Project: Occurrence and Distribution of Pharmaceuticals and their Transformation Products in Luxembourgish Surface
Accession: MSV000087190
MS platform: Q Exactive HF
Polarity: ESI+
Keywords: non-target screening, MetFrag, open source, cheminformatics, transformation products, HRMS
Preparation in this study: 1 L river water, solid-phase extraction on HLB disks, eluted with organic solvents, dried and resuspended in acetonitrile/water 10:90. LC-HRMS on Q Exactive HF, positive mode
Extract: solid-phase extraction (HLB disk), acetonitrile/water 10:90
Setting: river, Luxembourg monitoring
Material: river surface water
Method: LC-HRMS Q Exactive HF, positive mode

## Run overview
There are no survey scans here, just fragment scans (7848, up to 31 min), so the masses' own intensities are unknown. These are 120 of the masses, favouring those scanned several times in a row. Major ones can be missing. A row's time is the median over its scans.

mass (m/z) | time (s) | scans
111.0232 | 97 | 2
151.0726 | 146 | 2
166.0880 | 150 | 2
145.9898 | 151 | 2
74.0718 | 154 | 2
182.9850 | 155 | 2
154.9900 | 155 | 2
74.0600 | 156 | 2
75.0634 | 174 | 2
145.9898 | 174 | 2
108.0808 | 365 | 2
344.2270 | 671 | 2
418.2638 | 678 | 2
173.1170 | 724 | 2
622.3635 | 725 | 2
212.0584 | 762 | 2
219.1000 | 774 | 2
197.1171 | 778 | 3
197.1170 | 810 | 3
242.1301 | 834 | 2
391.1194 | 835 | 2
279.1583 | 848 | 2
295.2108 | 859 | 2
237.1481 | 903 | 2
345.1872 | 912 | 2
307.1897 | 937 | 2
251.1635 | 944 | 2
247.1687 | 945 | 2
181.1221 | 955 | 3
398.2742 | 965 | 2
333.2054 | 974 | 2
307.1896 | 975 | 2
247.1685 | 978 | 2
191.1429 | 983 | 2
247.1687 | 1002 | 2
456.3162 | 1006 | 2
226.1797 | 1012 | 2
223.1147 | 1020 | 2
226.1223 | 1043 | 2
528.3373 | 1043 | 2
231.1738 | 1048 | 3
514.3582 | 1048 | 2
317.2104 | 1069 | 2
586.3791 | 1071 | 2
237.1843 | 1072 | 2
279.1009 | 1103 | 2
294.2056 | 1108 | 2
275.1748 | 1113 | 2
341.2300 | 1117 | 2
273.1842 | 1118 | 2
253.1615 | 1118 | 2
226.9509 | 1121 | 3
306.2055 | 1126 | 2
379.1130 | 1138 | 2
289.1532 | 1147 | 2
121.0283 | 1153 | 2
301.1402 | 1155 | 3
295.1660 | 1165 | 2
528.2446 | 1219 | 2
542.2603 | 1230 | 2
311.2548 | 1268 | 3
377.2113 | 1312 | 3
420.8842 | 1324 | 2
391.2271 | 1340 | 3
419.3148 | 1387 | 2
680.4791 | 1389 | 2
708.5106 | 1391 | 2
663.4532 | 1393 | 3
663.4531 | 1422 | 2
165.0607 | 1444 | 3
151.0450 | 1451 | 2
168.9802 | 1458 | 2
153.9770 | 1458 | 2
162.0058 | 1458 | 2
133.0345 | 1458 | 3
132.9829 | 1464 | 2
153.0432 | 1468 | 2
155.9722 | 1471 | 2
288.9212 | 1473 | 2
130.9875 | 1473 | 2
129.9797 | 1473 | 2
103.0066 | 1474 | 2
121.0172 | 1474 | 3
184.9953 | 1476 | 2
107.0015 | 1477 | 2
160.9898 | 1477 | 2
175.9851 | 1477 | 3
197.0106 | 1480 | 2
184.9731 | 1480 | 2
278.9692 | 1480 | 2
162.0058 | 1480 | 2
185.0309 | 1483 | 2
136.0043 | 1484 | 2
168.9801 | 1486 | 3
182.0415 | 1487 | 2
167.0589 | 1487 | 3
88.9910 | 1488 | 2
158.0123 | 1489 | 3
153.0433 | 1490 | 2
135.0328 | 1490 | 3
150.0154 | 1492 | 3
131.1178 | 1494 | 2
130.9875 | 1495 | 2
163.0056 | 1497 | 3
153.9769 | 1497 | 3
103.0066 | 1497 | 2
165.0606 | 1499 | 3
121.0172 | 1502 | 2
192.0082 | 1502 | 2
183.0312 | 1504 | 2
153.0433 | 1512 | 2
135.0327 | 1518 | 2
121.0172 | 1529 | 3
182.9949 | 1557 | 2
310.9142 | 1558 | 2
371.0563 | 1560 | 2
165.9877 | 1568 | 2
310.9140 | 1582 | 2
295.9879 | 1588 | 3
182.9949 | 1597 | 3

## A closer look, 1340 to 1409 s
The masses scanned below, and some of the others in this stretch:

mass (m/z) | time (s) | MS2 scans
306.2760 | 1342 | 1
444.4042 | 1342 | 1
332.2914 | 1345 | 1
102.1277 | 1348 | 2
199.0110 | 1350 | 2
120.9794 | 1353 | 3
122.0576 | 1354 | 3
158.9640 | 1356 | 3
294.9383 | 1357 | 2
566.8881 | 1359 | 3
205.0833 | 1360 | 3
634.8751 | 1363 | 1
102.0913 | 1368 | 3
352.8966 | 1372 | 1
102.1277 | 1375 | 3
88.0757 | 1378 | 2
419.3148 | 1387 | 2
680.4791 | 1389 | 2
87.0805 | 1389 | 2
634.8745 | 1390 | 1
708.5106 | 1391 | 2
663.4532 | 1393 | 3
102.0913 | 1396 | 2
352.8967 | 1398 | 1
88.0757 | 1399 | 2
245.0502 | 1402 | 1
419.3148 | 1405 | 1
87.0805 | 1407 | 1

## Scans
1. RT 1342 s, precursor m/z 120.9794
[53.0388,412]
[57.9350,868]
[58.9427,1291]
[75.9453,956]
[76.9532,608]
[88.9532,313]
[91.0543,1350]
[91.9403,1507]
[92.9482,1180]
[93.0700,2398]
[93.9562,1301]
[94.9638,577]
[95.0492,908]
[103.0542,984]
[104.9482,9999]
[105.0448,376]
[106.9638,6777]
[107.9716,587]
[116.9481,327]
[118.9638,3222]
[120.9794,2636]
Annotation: Likely inorganic or metal-containing ion.

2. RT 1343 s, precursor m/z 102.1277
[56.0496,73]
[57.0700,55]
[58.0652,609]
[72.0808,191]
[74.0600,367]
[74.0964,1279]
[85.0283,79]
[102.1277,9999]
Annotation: Likely Triethylamine, CCN(CC)CC (C6H15N, [M+H]+). Class: Organonitrogen compounds.
Assigned peaks:
57.0700 C4H9+ (loss of C2H7N)
58.0652 C3H8N+ (loss of C3H8)
72.0808 C4H10N+ (loss of C2H6)
74.0964 C4H12N+ (loss of C2H4)
102.1277 C6H16N+ precursor
Structure candidates for C6H15N [M+H]+, most likely first:
Triethylamine, CCN(CC)CC 0.76
not listed 0.24

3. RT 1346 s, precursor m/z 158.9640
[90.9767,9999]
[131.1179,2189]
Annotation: Likely salt cluster ion. A better scan would help confirm this.

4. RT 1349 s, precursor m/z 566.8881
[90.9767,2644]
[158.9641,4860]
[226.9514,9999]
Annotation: Likely salt cluster ion.

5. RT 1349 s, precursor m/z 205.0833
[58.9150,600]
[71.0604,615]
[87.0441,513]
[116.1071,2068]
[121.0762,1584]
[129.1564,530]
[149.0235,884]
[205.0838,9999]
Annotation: Fragments with one fitting formula: 87.0441 C4H7O2+, 71.0604 C3H7N2+.

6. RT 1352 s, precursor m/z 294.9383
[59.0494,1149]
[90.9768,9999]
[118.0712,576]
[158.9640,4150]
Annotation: Likely salt cluster ion.

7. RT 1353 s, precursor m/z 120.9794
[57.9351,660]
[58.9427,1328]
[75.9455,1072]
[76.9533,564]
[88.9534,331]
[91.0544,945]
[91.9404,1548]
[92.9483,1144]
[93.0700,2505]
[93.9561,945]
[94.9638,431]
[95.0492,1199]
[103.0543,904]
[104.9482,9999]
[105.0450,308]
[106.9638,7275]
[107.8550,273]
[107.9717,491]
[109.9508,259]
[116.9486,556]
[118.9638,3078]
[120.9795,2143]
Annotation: Likely inorganic or metal-containing ion.

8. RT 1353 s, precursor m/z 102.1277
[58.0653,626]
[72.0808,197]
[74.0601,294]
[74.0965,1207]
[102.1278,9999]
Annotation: Likely Triethylamine, CCN(CC)CC (C6H15N, [M+H]+). Class: Organonitrogen compounds.
Assigned peaks:
58.0653 C3H8N+ (loss of C3H8)
72.0808 C4H10N+ (loss of C2H6)
74.0965 C4H12N+ (loss of C2H4)
102.1278 C6H16N+ precursor
Structure candidates for C6H15N [M+H]+, most likely first:
Triethylamine, CCN(CC)CC 0.76
not listed 0.24

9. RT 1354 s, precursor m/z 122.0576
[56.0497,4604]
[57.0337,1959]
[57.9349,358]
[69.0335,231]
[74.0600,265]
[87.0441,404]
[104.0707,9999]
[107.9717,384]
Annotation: Tentative composition C7H8NO+.

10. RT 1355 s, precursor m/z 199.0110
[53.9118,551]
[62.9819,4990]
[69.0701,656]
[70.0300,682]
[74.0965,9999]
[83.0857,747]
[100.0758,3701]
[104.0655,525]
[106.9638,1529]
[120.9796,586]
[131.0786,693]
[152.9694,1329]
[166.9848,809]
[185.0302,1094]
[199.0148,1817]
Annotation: Likely inorganic or metal-containing ion.

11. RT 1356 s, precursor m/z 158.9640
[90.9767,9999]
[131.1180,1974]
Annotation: Likely salt cluster ion. A better scan would help confirm this.

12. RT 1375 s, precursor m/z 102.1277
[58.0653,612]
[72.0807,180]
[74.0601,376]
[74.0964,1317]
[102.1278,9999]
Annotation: C6H16N+; most likely C6H15N as [M+H]+. No structure assigned. Class: Organonitrogen compounds.
Assigned peaks:
58.0653 C3H8N+ (loss of C3H8)
72.0807 C4H10N+ (loss of C2H6)
74.0964 C4H12N+ (loss of C2H4)
102.1278 C6H16N+ precursor
Structure candidates for C6H15N [M+H]+, most likely first:
Triethylamine, CCN(CC)CC 0.45
not listed 0.55

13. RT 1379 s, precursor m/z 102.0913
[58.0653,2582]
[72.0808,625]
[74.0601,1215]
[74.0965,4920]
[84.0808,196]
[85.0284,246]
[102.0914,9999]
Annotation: Composition C5H12NO+; not identified further.
Assigned peaks:
58.0653 C3H8N+ (loss of C2H4O)
72.0808 C4H10N+ (loss of CH2O)
74.0601 C3H8NO+ (loss of C2H4)
74.0965 C4H12N+ (loss of CO)
102.0914 C5H12NO+ precursor

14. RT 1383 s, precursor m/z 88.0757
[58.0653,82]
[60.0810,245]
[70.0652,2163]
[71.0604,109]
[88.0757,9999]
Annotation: C4H10NO+; most likely C4H9NO as [M+H]+. No structure assigned.
Assigned peaks:
60.0810 C3H10N+ (loss of CO)
70.0652 C4H8N+ (loss of H2O)
88.0757 C4H10NO+ precursor
Structure candidates for C4H9NO [M+H]+, most likely first:
Morpholine, C1COCCN1 0.32
2-(1-Aziridinyl)ethanol, OCCN1CC1 0.09
Dimethylacetamide, CC(=O)N(C)C 0.04
not listed 0.55

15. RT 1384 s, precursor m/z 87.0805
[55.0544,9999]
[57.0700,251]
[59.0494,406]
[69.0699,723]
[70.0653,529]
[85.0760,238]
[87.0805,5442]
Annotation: C5H11O+; most likely C5H10O as [M+H]+. No structure assigned. Class: Organooxygen compounds.
Assigned peaks:
55.0544 C4H7+ (loss of CH4O)
59.0494 C3H7O+ (loss of C2H4)
69.0699 C5H9+ (loss of H2O)
Structure candidates for C5H10O [M+H]+, most likely first:
Pentanal, CCCCC=O 0.06
2-Pentanone, CCCC(C)=O 0.05
Isovaleraldehyde, CC(C)CC=O 0.05
not listed 0.84

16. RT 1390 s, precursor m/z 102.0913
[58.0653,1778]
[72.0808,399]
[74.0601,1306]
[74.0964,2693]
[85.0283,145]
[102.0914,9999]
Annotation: Composition C5H12NO+; not identified further.
Assigned peaks:
58.0653 C3H8N+ (loss of C2H4O)
72.0808 C4H10N+ (loss of CH2O)
74.0601 C3H8NO+ (loss of C2H4)
74.0964 C4H12N+ (loss of CO)
102.0914 C5H12NO+ precursor

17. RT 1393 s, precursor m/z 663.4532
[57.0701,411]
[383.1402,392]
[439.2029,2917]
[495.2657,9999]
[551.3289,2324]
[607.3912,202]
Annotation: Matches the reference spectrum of Tris(2,4-di-tert-butylphenyl)phosphate. Formula C42H63O4P, ion [M+H]+, structure C(C)(C)(C)c1ccc(OP(=O)(Oc2ccc(C(C)(C)C)cc2C(C)(C)C)Oc2ccc(C(C)(C)C)cc2C(C)(C)C)c(C(C)(C)C)c1.
Assigned peaks:
383.1402 C22H24O4P+
439.2029 C26H32O4P+
495.2657 C30H40O4P+
551.3289 C34H48O4P+
607.3912 C38H56O4P+ (loss of C4H8)

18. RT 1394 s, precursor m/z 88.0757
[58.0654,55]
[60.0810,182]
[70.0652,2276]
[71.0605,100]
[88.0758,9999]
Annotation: C4H10NO+; most likely C4H9NO as [M+H]+. No structure assigned.
Assigned peaks:
60.0810 C3H10N+ (loss of CO)
70.0652 C4H8N+ (loss of H2O)
88.0758 C4H10NO+ precursor
Structure candidates for C4H9NO [M+H]+, most likely first:
Morpholine, C1COCCN1 0.32
2-(1-Aziridinyl)ethanol, OCCN1CC1 0.09
Dimethylacetamide, CC(=O)N(C)C 0.04
not listed 0.55

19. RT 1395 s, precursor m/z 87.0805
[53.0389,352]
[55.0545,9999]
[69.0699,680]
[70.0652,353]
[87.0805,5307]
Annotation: C5H11O+; most likely C5H10O as [M+H]+. No structure assigned. Class: Organooxygen compounds.
Assigned peaks:
55.0545 C4H7+ (loss of CH4O)
69.0699 C5H9+ (loss of H2O)
87.0805 C5H11O+ precursor
Structure candidates for C5H10O [M+H]+, most likely first:
Pentanal, CCCCC=O 0.06
2-Pentanone, CCCC(C)=O 0.05
Isovaleraldehyde, CC(C)CC=O 0.05
not listed 0.84

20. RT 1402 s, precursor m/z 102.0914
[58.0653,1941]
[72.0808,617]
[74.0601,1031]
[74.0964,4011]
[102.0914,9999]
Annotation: Composition C5H12NO+; not identified further.
Assigned peaks:
58.0653 C3H8N+ (loss of C2H4O)
72.0808 C4H10N+ (loss of CH2O)
74.0601 C3H8NO+ (loss of C2H4)
74.0964 C4H12N+ (loss of CO)
102.0914 C5H12NO+ precursor

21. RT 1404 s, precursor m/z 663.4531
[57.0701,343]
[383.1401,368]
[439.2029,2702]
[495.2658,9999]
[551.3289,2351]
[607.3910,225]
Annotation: Level 2: Tris(2,4-di-tert-butylphenyl)phosphate | C42H63O4P | [M+H]+ | CC(C)(C)c1ccc(OP(=O)(Oc2ccc(C(C)(C)C)cc2C(C)(C)C)Oc2ccc(C(C)(C)C)cc2C(C)(C)C)c(C(C)(C)C)c1. Belongs to Organic acids and derivatives / Organic phosphoric acids and derivatives.
Assigned peaks:
383.1401 C22H24O4P+
439.2029 C26H32O4P+
495.2658 C30H40O4P+
551.3289 C34H48O4P+
607.3910 C38H56O4P+ (loss of C4H8)

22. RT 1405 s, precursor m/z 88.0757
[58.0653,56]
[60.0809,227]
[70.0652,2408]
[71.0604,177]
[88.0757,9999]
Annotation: C4H10NO+; most likely C4H9NO as [M+H]+. No structure assigned.
Assigned peaks:
60.0809 C3H10N+ (loss of CO)
70.0652 C4H8N+ (loss of H2O)
88.0757 C4H10NO+ precursor
Structure candidates for C4H9NO [M+H]+, most likely first:
Morpholine, C1COCCN1 0.32
2-(1-Aziridinyl)ethanol, OCCN1CC1 0.09
Dimethylacetamide, CC(=O)N(C)C 0.04
not listed 0.55

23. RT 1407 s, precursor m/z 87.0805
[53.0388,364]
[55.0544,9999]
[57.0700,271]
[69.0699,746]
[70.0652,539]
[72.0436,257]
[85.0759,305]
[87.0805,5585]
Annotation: C5H11O+; most likely C5H10O as [M+H]+. No structure assigned.
Assigned peaks:
55.0544 C4H7+ (loss of CH4O)
69.0699 C5H9+ (loss of H2O)
87.0805 C5H11O+ precursor
Structure candidates for C5H10O [M+H]+, most likely first:
2-Pentanone, CCCC(C)=O 0.08
2-methylbutanal, CCC(C)C=O 0.05
Isovaleraldehyde, CC(C)CC=O 0.04
Methyl isopropyl ketone, CC(=O)C(C)C 0.04
not listed 0.79

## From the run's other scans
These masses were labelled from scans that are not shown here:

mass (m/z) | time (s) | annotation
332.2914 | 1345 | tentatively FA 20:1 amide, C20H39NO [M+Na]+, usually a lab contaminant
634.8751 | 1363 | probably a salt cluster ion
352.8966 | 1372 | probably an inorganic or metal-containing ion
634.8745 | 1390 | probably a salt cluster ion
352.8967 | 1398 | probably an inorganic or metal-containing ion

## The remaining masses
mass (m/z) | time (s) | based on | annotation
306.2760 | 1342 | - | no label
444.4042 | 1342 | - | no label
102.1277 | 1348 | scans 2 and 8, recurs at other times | likely Triethylamine, C6H15N [M+H]+, usually a lab contaminant (perhaps background, or a peak's tail)
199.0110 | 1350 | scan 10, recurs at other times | probably an inorganic or metal-containing ion (perhaps background, or a peak's tail)
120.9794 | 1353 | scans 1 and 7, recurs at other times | probably an inorganic or metal-containing ion (perhaps background, or a peak's tail)
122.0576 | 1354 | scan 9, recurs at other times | tentatively C7H8NO+ (perhaps background, or a peak's tail)
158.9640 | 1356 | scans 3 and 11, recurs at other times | probably a salt cluster ion (perhaps background, or a peak's tail)
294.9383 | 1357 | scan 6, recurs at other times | probably a salt cluster ion (perhaps background, or a peak's tail)
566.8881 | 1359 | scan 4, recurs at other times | probably a salt cluster ion (perhaps background, or a peak's tail)
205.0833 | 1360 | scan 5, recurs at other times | no label (perhaps background, or a peak's tail)
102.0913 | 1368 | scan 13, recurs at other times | C5H12NO+ (perhaps background, or a peak's tail)
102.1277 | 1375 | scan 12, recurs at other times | probably C6H15N [M+H]+ (perhaps background, or a peak's tail)
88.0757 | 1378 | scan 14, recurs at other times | probably C4H9NO [M+H]+ (perhaps background, or a peak's tail)
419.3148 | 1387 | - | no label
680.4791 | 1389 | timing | probably [M+NH4]+ of the molecule that gives 663.4532 (putatively Tris(2,4-di-tert-butylphenyl)phosphate), usually a lab contaminant
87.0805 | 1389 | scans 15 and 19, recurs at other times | probably C5H10O [M+H]+ (perhaps background, or a peak's tail)
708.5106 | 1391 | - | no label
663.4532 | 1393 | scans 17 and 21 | putatively Tris(2,4-di-tert-butylphenyl)phosphate, C42H63O4P [M+H]+, usually a lab contaminant
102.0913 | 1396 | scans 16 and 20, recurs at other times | C5H12NO+ (perhaps background, or a peak's tail)
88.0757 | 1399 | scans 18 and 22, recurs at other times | probably C4H9NO [M+H]+ (perhaps background, or a peak's tail)
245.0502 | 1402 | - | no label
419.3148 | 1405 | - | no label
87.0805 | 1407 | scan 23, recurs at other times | probably C5H10O [M+H]+ (perhaps background, or a peak's tail)

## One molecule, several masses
- At 1393 s, 2 masses probably come from one molecule, putatively Tris(2,4-di-tert-butylphenyl)phosphate (C42H63O4P), usually a lab contaminant: 663.4532 [M+H]+ and 680.4791 [M+NH4]+.